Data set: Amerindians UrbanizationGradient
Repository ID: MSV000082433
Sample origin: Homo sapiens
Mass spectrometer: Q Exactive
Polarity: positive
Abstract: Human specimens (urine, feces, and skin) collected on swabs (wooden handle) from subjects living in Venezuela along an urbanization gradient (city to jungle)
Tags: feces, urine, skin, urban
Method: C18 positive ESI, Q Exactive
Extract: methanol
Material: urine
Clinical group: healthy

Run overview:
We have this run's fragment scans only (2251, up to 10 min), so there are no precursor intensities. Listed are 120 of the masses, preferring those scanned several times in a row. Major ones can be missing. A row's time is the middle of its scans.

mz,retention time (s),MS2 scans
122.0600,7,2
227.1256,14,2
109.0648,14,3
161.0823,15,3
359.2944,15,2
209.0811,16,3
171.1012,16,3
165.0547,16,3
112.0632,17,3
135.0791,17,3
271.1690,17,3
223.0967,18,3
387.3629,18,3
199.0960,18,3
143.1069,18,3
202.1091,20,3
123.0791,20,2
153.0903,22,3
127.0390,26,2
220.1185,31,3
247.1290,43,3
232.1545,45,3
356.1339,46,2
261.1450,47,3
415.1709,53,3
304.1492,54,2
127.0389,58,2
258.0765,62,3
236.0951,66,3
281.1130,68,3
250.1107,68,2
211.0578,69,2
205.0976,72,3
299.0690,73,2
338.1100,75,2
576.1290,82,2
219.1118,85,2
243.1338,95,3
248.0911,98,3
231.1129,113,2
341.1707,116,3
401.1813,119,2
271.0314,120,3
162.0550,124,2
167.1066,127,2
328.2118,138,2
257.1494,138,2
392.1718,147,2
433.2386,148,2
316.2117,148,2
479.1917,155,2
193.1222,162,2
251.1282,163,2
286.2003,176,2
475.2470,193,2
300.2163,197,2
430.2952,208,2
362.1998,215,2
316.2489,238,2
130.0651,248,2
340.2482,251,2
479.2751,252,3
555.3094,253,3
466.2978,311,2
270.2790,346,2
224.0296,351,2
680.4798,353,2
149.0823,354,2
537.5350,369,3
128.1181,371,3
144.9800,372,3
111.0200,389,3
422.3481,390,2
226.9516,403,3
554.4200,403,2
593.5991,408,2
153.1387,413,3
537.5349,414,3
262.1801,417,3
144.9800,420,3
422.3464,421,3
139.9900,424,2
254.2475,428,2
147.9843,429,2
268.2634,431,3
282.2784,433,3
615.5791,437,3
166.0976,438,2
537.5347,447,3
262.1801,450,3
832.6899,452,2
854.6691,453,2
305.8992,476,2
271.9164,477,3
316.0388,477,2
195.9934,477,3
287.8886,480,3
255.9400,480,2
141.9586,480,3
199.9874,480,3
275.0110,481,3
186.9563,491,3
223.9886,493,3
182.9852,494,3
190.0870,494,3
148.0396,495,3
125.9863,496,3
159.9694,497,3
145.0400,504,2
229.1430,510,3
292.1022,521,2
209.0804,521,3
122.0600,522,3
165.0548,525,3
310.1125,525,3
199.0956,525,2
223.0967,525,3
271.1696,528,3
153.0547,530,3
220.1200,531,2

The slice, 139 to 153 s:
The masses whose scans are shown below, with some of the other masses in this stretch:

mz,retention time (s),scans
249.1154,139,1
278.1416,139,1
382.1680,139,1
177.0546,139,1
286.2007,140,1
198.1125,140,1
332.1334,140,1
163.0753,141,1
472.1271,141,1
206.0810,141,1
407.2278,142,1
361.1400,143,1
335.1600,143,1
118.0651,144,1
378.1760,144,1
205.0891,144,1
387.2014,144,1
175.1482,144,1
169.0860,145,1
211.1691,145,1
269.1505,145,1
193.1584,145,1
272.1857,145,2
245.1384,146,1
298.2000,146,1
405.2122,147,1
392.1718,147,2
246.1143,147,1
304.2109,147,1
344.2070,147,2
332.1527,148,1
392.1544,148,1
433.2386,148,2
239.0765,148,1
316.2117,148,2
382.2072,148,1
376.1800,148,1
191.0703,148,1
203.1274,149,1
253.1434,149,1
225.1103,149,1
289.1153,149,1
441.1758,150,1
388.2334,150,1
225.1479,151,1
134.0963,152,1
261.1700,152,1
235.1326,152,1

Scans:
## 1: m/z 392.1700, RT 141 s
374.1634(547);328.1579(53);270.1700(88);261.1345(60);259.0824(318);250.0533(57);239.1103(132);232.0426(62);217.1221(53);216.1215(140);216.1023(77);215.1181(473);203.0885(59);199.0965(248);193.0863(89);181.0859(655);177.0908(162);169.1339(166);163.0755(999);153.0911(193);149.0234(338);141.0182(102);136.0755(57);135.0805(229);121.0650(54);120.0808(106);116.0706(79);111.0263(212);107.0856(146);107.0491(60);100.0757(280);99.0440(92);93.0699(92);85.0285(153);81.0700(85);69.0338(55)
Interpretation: Tentative composition C20H26NO7+. The call may need more than this one scan.
Peak assignments:
69.0338: C4H5O+
81.0700: C6H9+
85.0285: C4H5O2+
93.0699: C7H9+
99.0440: C5H7O2+
107.0491: C7H7O+
107.0856: C8H11+
121.0650: C8H9O+
135.0805: C9H11O+
141.0182: C6H5O4+
149.0234: C8H5O3+
153.0911: C9H13O2+
163.0755: C10H11O2+
177.0908: C11H13O2+
181.0859: C10H13O3+
193.0863: C11H13O3+ (loss of C9H13NO4)
199.0965: C10H15O4+ (loss of C10H11NO3)
216.1023: C13H14NO2+ (loss of C7H12O5)
259.0824: C11H15O7+ (loss of C9H11N)
261.1345: C12H21O6+ (loss of C8H5NO)

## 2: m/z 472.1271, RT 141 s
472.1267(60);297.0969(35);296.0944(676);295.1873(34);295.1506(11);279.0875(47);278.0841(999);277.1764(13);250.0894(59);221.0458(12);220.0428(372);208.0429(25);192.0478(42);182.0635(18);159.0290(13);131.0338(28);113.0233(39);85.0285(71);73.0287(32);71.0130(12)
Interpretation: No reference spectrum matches. No confident formula. Neutral losses: C6H8O6 to 296.0944. By mass alone: 85.0285 C4H5O2+.

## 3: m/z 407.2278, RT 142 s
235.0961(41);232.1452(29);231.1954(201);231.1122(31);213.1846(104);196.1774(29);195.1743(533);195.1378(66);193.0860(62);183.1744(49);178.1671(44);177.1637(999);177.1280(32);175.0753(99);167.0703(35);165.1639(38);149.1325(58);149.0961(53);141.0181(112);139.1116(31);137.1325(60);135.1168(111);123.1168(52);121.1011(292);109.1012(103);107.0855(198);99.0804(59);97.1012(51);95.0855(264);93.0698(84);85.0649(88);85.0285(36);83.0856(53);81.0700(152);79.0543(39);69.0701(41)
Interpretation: Likely formula C19H34O9 ([M+H]+, ion C19H35O9+).
Peak assignments:
69.0701: C5H9+
81.0700: C6H9+
83.0856: C6H11+
85.0649: C5H9O+
93.0698: C7H9+
95.0855: C7H11+
97.1012: C7H13+
99.0804: C6H11O+
107.0855: C8H11+
109.1012: C8H13+
121.1011: C9H13+
123.1168: C9H15+
135.1168: C10H15+
137.1325: C10H17+
141.0181: C6H5O4+
149.0961: C10H13O+
149.1325: C11H17+
175.0753: C11H11O2+
177.1637: C13H21+
183.1744: C12H23O+
193.0860: C11H13O3+
195.1378: C12H19O2+
195.1743: C13H23O+
213.1846: C13H25O2+ (loss of C6H10O7)
231.1954: C13H27O3+ (loss of C6H8O6)

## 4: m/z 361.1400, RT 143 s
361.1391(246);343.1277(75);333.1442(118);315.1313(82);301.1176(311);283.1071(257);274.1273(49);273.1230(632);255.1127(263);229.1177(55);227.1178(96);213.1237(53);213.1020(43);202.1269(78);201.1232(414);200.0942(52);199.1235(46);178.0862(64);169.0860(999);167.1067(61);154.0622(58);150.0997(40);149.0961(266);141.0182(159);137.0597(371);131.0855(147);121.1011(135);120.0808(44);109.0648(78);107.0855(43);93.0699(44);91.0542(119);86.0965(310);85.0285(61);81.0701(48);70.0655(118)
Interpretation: Likely formula C18H20N2O6 ([M+H]+, ion C18H21N2O6+). This scan alone may not settle the call.
Structure candidates for C18H20N2O6 [M+H]+, most likely first:
7% CC1=C(CCC(=O)O)C(=Cc2[nH]c(C=O)c(C)c2CCC(=O)O)NC1=O (in silico)
3% Cc1c(-c2[nH]c(C=O)c(CCC(=O)O)c2C)[nH]c(C=O)c1CCC(=O)O (in silico)
3% Cc1c(C=O)[nH]c(-c2[nH]c(C=O)c(C)c2CCC(=O)O)c1CCC(=O)O (in silico)
87% none of these
Peak assignments:
70.0655: C4H8N+
81.0701: C6H9+
85.0285: C4H5O2+
86.0965: C5H12N+
91.0542: C7H7+
93.0699: C7H9+
107.0855: C8H11+
109.0648: C7H9O+
120.0808: C8H10N+
121.1011: C9H13+
131.0855: C10H11+
137.0597: C8H9O2+
141.0182: C6H5O4+
149.0961: C10H13O+
167.1067: C10H15O2+ (loss of C8H6N2O4)
169.0860: C9H13O3+ (loss of C9H8N2O3)
178.0862: C10H12NO2+ (loss of C8H9NO4)
199.1235: C13H15N2+ (loss of C5H6O6)
213.1020: C13H13N2O+ (loss of C5H8O5)
213.1237: C10H17N2O3+ (loss of C8H4O3)
227.1178: C14H15N2O+ (loss of C4H6O5)
229.1177: C10H17N2O4+ (loss of C8H4O2)
255.1127: C15H15N2O2+ (loss of C3H6O4)
273.1230: C15H17N2O3+ (loss of C3H4O3)
283.1071: C16H15N2O3+ (loss of C2H6O3)
301.1176: C16H17N2O4+ (loss of C2H4O2)
333.1442: C17H21N2O5+ (loss of CO)
343.1277: C18H19N2O5+ (loss of H2O)
361.1391: C18H21N2O6+ (precursor)

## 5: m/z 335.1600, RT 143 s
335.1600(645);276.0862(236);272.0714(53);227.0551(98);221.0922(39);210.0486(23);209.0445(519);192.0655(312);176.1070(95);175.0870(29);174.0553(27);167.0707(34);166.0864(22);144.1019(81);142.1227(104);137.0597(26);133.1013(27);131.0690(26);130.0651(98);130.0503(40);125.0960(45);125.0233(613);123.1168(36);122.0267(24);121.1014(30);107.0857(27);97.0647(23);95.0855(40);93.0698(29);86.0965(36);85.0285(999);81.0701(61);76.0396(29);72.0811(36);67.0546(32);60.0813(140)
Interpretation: Likely formula C17H22N2O5 ([M+H]+, ion C17H23N2O5+).
Peak assignments:
60.0813: C3H10N+
81.0701: C6H9+
85.0285: C4H5O2+
95.0855: C7H11+
125.0233: C6H5O3+
125.0960: C8H13O+
130.0651: C9H8N+
142.1227: C8H16NO+ (loss of C9H7NO4)
144.1019: C7H14NO2+ (loss of C10H9NO3)
176.1070: C11H14NO+ (loss of C6H9NO4)
192.0655: C10H10NO3+ (loss of C7H13NO2)
209.0445: C10H9O5+ (loss of C7H14N2)
276.0862: C14H14NO5+ (loss of C3H9N)
335.1600: C17H23N2O5+ (precursor)

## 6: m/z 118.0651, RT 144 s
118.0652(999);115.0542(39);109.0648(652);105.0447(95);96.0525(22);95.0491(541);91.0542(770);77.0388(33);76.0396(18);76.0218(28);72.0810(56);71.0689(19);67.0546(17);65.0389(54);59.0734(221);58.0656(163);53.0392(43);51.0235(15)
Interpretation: Ion formula C8H8N+; adduct and structure open. May be an in-source fragment.

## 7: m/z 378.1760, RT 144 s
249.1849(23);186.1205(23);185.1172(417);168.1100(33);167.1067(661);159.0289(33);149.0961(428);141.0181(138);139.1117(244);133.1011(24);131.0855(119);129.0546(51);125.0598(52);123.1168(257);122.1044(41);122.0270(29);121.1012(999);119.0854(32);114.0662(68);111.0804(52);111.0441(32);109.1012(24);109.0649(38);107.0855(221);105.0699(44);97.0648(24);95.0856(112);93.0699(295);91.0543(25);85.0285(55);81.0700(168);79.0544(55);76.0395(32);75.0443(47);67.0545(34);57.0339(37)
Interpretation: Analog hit: [(2S,3R,4S,5S,6R)-3,4,5-trihydroxy-6-(hydroxymethyl)oxan-2-yl] (2E,6E)-8-hydroxy-2,6-dimethylocta-2,6-dienoate | CC(=CCO)CCC=C(C)C(=O)OC1OC(CO)C(O)C(O)C1O | [M+NH4]+ | delta +13.9793 | +O -H2. Formula C16H24O9, [M+NH4]+. Likely change: CH2 oxidized to a carbonyl. The scaffold is a hypothesis.
Peak assignments:
57.0339: C3H5O+
67.0545: C5H7+
75.0443: C3H7O2+
79.0544: C6H7+
81.0700: C6H9+
85.0285: C4H5O2+
91.0543: C7H7+
93.0699: C7H9+
95.0856: C7H11+
97.0648: C6H9O+
105.0699: C8H9+
107.0855: C8H11+
109.0649: C7H9O+
111.0441: C6H7O2+
111.0804: C7H11O+
119.0854: C9H11+
121.1012: C9H13+
123.1168: C9H15+
125.0598: C7H9O2+
131.0855: C10H11+
139.1117: C9H15O+
141.0181: C6H5O4+
149.0961: C10H13O+
159.0289: C6H7O5+
167.1067: C10H15O2+
185.1172: C10H17O3+ (loss of C6H11NO6)

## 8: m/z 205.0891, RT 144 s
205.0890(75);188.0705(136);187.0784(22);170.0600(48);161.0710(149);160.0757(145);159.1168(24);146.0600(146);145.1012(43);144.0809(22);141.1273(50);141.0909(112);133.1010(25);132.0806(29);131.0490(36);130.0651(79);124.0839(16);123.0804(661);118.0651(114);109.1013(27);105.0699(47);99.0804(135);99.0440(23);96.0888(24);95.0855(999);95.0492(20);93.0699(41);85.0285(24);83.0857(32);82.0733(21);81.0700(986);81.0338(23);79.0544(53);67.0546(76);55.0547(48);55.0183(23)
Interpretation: Tentative composition C9H17O3S+.
Structure candidates for C9H16O3S [M+H]+, most likely first:
10% C[S+]([O-])CCCCC1CCC(=O)O1 (in silico)
90% none of these
Peak assignments:
55.0547: C4H7+ (loss of C5H10O3S)
67.0546: C5H7+ (loss of C4H10O3S)
79.0544: C6H7+
81.0700: C6H9+ (loss of C3H8O3S)
93.0699: C7H9+
95.0855: C7H11+ (loss of C2H6O3S)
99.0804: C6H11O+ (loss of C3H6O2S)
105.0699: C8H9+
123.0804: C8H11O+
141.0909: C8H13O2+ (loss of CH4OS)
141.1273: C9H17O+ (loss of O2S)
205.0890: C9H17O3S+ (precursor)

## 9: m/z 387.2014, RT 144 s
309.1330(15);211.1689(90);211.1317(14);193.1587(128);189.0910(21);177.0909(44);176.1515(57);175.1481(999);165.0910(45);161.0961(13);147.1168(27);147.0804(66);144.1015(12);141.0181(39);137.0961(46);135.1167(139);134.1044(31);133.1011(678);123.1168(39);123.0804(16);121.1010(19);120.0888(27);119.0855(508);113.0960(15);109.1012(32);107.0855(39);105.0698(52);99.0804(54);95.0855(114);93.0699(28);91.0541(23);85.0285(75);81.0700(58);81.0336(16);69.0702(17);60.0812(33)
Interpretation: Likely formula C19H30O8 ([M+H]+, ion C19H31O8+).
Peak assignments:
81.0700: C6H9+
85.0285: C4H5O2+
95.0855: C7H11+
99.0804: C6H11O+
105.0698: C8H9+
119.0855: C9H11+
133.1011: C10H13+
135.1167: C10H15+
137.0961: C9H13O+
147.0804: C10H11O+
165.0910: C10H13O2+
175.1481: C13H19+
177.0909: C11H13O2+
193.1587: C13H21O+ (loss of C6H10O7)
211.1689: C13H23O2+ (loss of C6H8O6)

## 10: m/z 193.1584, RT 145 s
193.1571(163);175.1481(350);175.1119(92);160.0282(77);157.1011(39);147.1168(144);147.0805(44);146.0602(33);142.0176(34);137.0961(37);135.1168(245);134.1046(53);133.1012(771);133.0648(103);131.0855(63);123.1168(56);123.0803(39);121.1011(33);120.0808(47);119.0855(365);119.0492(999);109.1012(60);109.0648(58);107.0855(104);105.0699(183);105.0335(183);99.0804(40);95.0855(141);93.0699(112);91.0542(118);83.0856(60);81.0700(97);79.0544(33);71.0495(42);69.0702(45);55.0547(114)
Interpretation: Likely formula C13H20O ([M+H]+, ion C13H21O+).
Structure candidates for C13H20O [M+H]+, most likely first:
10% CC(=O)CCC1=C(C)C=CCC1(C)C
3% 3-Carene, 10-(acetylmethyl)-, CC(=O)CCC1=CCC2C(C1)C2(C)C
87% none of these
Peak assignments:
55.0547: C4H7+ (loss of C9H14O)
69.0702: C5H9+ (loss of C8H12O)
71.0495: C4H7O+ (loss of C9H14)
81.0700: C6H9+ (loss of C7H12O)
83.0856: C6H11+ (loss of C7H10O)
91.0542: C7H7+ (loss of C6H14O)
93.0699: C7H9+ (loss of C6H12O)
95.0855: C7H11+ (loss of C6H10O)
99.0804: C6H11O+ (loss of C7H10)
105.0699: C8H9+ (loss of C5H12O)
107.0855: C8H11+ (loss of C5H10O)
109.0648: C7H9O+ (loss of C6H12)
109.1012: C8H13+ (loss of C5H8O)
119.0855: C9H11+ (loss of C4H10O)
123.1168: C9H15+ (loss of C4H6O)
131.0855: C10H11+
133.1012: C10H13+ (loss of C3H8O)
135.1168: C10H15+ (loss of C3H6O)
147.1168: C11H15+ (loss of C2H6O)
175.1481: C13H19+ (loss of H2O)
193.1571: C13H21O+ (precursor)

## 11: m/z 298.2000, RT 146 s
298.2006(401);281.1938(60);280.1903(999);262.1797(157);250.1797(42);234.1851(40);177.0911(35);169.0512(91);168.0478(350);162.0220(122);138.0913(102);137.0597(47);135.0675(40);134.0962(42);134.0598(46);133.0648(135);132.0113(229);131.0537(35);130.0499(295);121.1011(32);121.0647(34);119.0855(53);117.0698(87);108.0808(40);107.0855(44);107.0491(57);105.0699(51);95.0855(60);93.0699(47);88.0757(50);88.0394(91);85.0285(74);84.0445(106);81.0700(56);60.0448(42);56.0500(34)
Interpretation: Likely formula C16H27NO4 ([M+H]+, ion C16H28NO4+).
Peak assignments:
60.0448: C2H6NO+
81.0700: C6H9+
84.0445: C4H6NO+
85.0285: C4H5O2+
88.0394: C3H6NO2+
88.0757: C4H10NO+
93.0699: C7H9+
95.0855: C7H11+
105.0699: C8H9+ (loss of C8H19NO4)
107.0491: C7H7O+ (loss of C9H21NO3)
107.0855: C8H11+ (loss of C8H17NO4)
108.0808: C7H10N+ (loss of C9H18O4)
117.0698: C9H9+
119.0855: C9H11+ (loss of C7H17NO4)
130.0499: C5H8NO3+ (loss of C11H20O)
133.0648: C9H9O+
134.0598: C8H8NO+
134.0962: C9H12N+ (loss of C7H16O4)
137.0597: C8H9O2+ (loss of C8H19NO2)
138.0913: C8H12NO+ (loss of C8H16O3)
234.1851: C15H24NO+ (loss of CH2O2 + H2O)
250.1797: C15H24NO2+ (loss of CH4O2)
262.1797: C16H24NO2+ (loss of 2 H2O)
280.1903: C16H26NO3+ (loss of H2O)
298.2006: C16H28NO4+ (precursor)

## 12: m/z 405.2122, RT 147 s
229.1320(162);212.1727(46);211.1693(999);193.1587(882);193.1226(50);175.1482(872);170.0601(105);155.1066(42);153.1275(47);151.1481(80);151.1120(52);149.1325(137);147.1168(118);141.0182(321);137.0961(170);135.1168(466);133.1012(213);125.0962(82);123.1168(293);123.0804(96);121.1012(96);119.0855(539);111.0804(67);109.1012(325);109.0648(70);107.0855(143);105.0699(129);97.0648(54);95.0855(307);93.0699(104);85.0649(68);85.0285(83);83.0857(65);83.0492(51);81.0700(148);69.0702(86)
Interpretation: Likely formula C19H32O9 ([M+H]+, ion C19H33O9+). This ion alone may not settle the call.
Peak assignments:
69.0702: C5H9+
81.0700: C6H9+
83.0492: C5H7O+
83.0857: C6H11+
85.0285: C4H5O2+
85.0649: C5H9O+
93.0699: C7H9+
95.0855: C7H11+
97.0648: C6H9O+
105.0699: C8H9+
107.0855: C8H11+
109.0648: C7H9O+
109.1012: C8H13+
111.0804: C7H11O+
119.0855: C9H11+
121.1012: C9H13+
123.0804: C8H11O+
123.1168: C9H15+
125.0962: C8H13O+
133.1012: C10H13+
135.1168: C10H15+
137.0961: C9H13O+
141.0182: C6H5O4+
147.1168: C11H15+
149.1325: C11H17+
151.1120: C10H15O+
151.1481: C11H19+
153.1275: C10H17O+
155.1066: C9H15O2+
175.1482: C13H19+
193.1226: C12H17O2+
193.1587: C13H21O+
211.1693: C13H23O2+ (loss of C6H10O7)

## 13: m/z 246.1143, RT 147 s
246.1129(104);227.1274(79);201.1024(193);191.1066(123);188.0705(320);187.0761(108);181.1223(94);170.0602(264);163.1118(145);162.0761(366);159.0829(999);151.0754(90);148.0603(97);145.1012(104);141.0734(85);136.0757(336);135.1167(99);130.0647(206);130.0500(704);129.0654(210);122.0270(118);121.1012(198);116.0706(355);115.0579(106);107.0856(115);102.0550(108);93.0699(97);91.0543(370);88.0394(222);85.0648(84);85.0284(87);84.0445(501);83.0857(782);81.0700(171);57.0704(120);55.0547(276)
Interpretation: Tentative composition C11H20NO3S+. This ion alone may not settle the call.
Peak assignments:
55.0547: C4H7+ (loss of C7H13NO3S)
57.0704: C4H9+ (loss of C7H11NO3S)
81.0700: C6H9+ (loss of C5H11NO3S)
83.0857: C6H11+ (loss of C5H9NO3S)
84.0445: C4H6NO+ (loss of C7H14O2S)
85.0284: C4H5O2+ (loss of C7H15NOS)
85.0648: C5H9O+ (loss of C6H11NO2S)
88.0394: C3H6NO2+ (loss of C8H14OS)
91.0543: C7H7+
93.0699: C7H9+ (loss of C4H11NO3S)
102.0550: C4H8NO2+ (loss of C7H12OS)
107.0856: C8H11+ (loss of C3H9NO3S)
115.0579: C6H11S+ (loss of C5H9NO3)
116.0706: C5H10NO2+ (loss of C6H10OS)
121.1012: C9H13+ (loss of C2H7NO3S)
122.0270: C3H8NO2S+ (loss of C8H12O)
130.0500: C5H8NO3+ (loss of C6H12S)
130.0647: C9H8N+
135.1167: C10H15+ (loss of CH5NO3S)
136.0757: C8H10NO+
141.0734: C8H13S+ (loss of C3H7NO3)
145.1012: C11H13+
151.0754: C9H11O2+
159.0829: C8H15OS+ (loss of C3H5NO2)
163.1118: C11H15O+
181.1223: C11H17O2+ (loss of H3NOS)

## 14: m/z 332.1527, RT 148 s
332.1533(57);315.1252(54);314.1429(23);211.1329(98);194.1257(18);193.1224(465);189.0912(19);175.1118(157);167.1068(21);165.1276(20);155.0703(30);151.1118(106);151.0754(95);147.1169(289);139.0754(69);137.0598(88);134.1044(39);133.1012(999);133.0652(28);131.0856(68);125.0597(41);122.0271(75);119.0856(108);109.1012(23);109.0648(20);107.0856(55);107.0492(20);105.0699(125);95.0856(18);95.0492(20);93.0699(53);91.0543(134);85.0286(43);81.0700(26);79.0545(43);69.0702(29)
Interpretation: Ion formula C15H26NO5S+; adduct and structure open.
Peak assignments:
79.0545: C6H7+
85.0286: C4H5O2+
91.0543: C7H7+
93.0699: C7H9+
105.0699: C8H9+
107.0856: C8H11+
119.0856: C9H11+
122.0271: C3H8NO2S+
125.0597: C7H9O2+
131.0856: C10H11+
133.1012: C10H13+ (loss of C5H13NO5S)
137.0598: C8H9O2+ (loss of C7H17NO3S)
139.0754: C8H11O2+ (loss of C7H15NO3S)
147.1169: C11H15+ (loss of C4H11NO5S)
151.0754: C9H11O2+ (loss of C6H15NO3S)
151.1118: C10H15O+ (loss of C5H11NO4S)
175.1118: C12H15O+
193.1224: C12H17O2+ (loss of C3H9NO3S)
211.1329: C12H19O3+ (loss of C3H7NO2S)
315.1252: C15H23O5S+ (loss of NH3)
332.1533: C15H26NO5S+ (precursor)

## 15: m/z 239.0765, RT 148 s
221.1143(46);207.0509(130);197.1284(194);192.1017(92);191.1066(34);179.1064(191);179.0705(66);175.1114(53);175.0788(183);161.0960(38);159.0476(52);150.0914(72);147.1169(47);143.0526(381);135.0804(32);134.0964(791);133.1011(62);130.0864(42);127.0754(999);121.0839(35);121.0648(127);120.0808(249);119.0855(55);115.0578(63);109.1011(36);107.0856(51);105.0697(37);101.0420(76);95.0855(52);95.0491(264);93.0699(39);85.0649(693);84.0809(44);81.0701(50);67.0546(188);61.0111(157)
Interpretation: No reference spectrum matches. No confident formula. Neutral losses: CH4O to 207.0509.

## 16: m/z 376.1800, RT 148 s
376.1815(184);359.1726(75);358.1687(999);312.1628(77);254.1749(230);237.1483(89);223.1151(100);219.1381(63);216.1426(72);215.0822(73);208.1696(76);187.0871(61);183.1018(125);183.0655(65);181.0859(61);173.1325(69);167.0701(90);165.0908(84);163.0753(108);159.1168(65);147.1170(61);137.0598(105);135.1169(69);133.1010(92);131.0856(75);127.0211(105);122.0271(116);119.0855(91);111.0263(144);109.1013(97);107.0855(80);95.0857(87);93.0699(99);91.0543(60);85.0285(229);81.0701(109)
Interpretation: Tentative composition C17H30NO6S+. This scan alone may not settle the call.
Peak assignments:
81.0701: C6H9+
85.0285: C4H5O2+
91.0543: C7H7+
93.0699: C7H9+
95.0857: C7H11+
107.0855: C8H11+
109.1013: C8H13+
111.0263: C6H7S+
119.0855: C9H11+
122.0271: C3H8NO2S+
127.0211: C6H7OS+
131.0856: C10H11+
133.1010: C10H13+
135.1169: C10H15+
137.0598: C8H9O2+
147.1170: C11H15+
159.1168: C12H15+
163.0753: C10H11O2+
165.0908: C10H13O2+
167.0701: C9H11O3+
173.1325: C13H17+
181.0859: C10H13O3+ (loss of C7H17NO3S)
183.0655: C9H11O4+ (loss of C8H19NO2S)
183.1018: C10H15O3+ (loss of C7H15NO3S)
208.1696: C13H22NO+ (loss of C4H8O5S)
216.1426: C11H22NOS+ (loss of C6H8O5)
219.1381: C14H19O2+
223.1151: C13H19OS+ (loss of C4H11NO5)
237.1483: C14H21O3+ (loss of C3H9NO3S)
254.1749: C14H24NO3+ (loss of C3H6O3S)
312.1628: C16H26NO3S+ (loss of CH2O2 + H2O)
358.1687: C17H28NO5S+ (loss of H2O)
376.1815: C17H30NO6S+ (precursor)

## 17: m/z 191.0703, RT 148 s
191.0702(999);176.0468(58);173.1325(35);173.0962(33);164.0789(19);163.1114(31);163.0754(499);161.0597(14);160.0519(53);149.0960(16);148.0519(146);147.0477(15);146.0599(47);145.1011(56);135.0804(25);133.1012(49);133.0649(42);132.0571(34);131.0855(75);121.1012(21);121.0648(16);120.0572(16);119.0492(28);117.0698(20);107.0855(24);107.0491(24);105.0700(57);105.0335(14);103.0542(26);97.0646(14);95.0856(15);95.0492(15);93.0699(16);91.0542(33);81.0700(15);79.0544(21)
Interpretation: Ion formula C11H11O3+; adduct and structure open.
Peak assignments:
79.0544: C6H7+ (loss of C5H4O3)
91.0542: C7H7+ (loss of C4H4O3)
103.0542: C8H7+ (loss of C3H4O3)
105.0700: C8H9+ (loss of C3H2O3)
107.0491: C7H7O+ (loss of C4H4O2)
107.0855: C8H11+ (loss of C3O3)
117.0698: C9H9+ (loss of C2H2O3)
119.0492: C8H7O+ (loss of C3H4O2)
133.0649: C9H9O+ (loss of C2H2O2)
135.0804: C9H11O+ (loss of C2O2)
148.0519: C9H8O2+•
160.0519: C10H8O2+•
163.0754: C10H11O2+ (loss of CO)
176.0468: C10H8O3+•
191.0702: C11H11O3+ (precursor)

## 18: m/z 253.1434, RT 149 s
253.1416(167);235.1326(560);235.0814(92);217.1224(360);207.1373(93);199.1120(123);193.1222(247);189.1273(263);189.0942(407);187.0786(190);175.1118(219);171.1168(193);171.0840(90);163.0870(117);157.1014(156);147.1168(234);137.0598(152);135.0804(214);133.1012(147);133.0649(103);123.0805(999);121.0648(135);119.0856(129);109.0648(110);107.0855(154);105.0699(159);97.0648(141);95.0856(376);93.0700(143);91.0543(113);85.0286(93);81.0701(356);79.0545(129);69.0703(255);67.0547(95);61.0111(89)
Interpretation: Likely formula C14H20O4 ([M+H]+, ion C14H21O4+).
Peak assignments:
67.0547: C5H7+ (loss of C9H14O4)
69.0703: C5H9+ (loss of C9H12O4)
79.0545: C6H7+ (loss of C8H14O4)
81.0701: C6H9+ (loss of C8H12O4)
85.0286: C4H5O2+ (loss of C10H16O2)
91.0543: C7H7+ (loss of C7H14O4)
93.0700: C7H9+ (loss of C7H12O4)
95.0856: C7H11+ (loss of C7H10O4)
97.0648: C6H9O+ (loss of C8H12O3)
105.0699: C8H9+ (loss of C6H12O4)
107.0855: C8H11+ (loss of C6H10O4)
109.0648: C7H9O+ (loss of C7H12O3)
119.0856: C9H11+ (loss of C5H10O4)
121.0648: C8H9O+ (loss of C6H12O3)
123.0805: C8H11O+ (loss of C6H10O3)
133.0649: C9H9O+ (loss of C5H12O3)
133.1012: C10H13+ (loss of C4H8O4)
135.0804: C9H11O+ (loss of C5H10O3)
137.0598: C8H9O2+ (loss of C6H12O2)
147.1168: C11H15+ (loss of C3H6O4)
157.1014: C12H13+
171.1168: C13H15+
175.1118: C12H15O+ (loss of C2H6O3)
189.1273: C13H17O+ (loss of CH2O2 + H2O)
193.1222: C12H17O2+ (loss of C2H4O2)
199.1120: C14H15O+ (loss of 3 H2O)
207.1373: C13H19O2+ (loss of CH2O2)
217.1224: C14H17O2+ (loss of 2 H2O)
235.1326: C14H19O3+ (loss of H2O)
253.1416: C14H21O4+ (precursor)

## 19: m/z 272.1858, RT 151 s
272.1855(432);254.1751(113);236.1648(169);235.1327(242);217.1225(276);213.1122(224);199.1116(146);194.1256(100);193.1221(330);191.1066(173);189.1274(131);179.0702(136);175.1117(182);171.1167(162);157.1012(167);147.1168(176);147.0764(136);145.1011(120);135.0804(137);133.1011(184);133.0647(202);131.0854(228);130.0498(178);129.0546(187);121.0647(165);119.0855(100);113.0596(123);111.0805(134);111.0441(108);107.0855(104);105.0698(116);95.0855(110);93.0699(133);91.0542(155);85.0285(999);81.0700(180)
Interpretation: Ion formula C14H26NO4+; adduct and structure open. Likely class: Fatty Acyls.
Peak assignments:
81.0700: C6H9+ (loss of C8H17NO4)
85.0285: C4H5O2+ (loss of C10H21NO2)
91.0542: C7H7+
93.0699: C7H9+ (loss of C7H17NO4)
95.0855: C7H11+ (loss of C7H15NO4)
105.0698: C8H9+
107.0855: C8H11+ (loss of C6H15NO4)
111.0441: C6H7O2+ (loss of C8H19NO2)
111.0805: C7H11O+ (loss of C7H15NO3)
113.0596: C6H9O2+ (loss of C8H17NO2)
119.0855: C9H11+
121.0647: C8H9O+
129.0546: C6H9O3+ (loss of C8H17NO)
130.0498: C5H8NO3+ (loss of C9H18O)
131.0854: C10H11+
133.0647: C9H9O+
133.1011: C10H13+
135.0804: C9H11O+
145.1011: C11H13+
147.1168: C11H15+
157.1012: C12H13+
171.1167: C13H15+
175.1117: C12H15O+
189.1274: C13H17O+
191.1066: C12H15O2+
193.1221: C12H17O2+
213.1122: C11H17O4+ (loss of C3H9N)
236.1648: C14H22NO2+ (loss of 2 H2O)
254.1751: C14H24NO3+ (loss of H2O)
272.1855: C14H26NO4+ (precursor)

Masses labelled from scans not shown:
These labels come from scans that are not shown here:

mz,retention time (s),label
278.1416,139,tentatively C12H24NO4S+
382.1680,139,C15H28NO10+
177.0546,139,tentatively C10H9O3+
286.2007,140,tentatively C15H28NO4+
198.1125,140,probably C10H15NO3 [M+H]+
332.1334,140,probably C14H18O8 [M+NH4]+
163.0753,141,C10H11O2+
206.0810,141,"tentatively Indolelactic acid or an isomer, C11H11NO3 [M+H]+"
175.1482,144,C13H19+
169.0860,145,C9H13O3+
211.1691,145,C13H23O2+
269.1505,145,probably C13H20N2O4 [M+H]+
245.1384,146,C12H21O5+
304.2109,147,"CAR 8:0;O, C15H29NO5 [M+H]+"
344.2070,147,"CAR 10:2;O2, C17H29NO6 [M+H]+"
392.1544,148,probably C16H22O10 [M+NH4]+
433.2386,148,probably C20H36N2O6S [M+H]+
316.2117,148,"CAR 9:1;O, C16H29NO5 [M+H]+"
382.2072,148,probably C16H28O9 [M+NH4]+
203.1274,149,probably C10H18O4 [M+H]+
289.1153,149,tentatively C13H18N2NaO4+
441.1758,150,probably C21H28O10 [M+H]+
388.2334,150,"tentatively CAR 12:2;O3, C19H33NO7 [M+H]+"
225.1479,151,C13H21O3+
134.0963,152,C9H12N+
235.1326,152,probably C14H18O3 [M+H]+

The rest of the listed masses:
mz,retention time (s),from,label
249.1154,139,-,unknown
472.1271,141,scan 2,unknown
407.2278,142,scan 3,probably C19H34O9 [M+H]+
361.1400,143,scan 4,probably C18H20N2O6 [M+H]+
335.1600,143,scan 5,probably C17H22N2O5 [M+H]+
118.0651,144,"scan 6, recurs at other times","probably C8H8N+ (perhaps background, or a peak's tail)"
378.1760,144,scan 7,probably C16H24O9 [M+NH4]+
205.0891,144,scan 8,tentatively C9H17O3S+
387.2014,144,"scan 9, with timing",probably [M+H-H2O]+ of the molecule that gives 405.2122 (C19H32O9)
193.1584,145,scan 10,probably C13H20O [M+H]+
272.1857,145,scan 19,C14H26NO4+
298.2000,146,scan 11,probably C16H27NO4 [M+H]+
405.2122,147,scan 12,probably C19H32O9 [M+H]+
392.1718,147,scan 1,tentatively C20H26NO7+
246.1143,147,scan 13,tentatively C11H20NO3S+
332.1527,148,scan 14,C15H26NO5S+
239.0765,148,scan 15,unknown
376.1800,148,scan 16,tentatively C17H30NO6S+
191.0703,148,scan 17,C11H11O3+
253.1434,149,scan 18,probably C14H20O4 [M+H]+
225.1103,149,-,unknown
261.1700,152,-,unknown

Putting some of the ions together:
- At 147 s, 2 masses probably come from one molecule, C19H32O9: 405.2122 [M+H]+ and 387.2014 [M+H-H2O]+.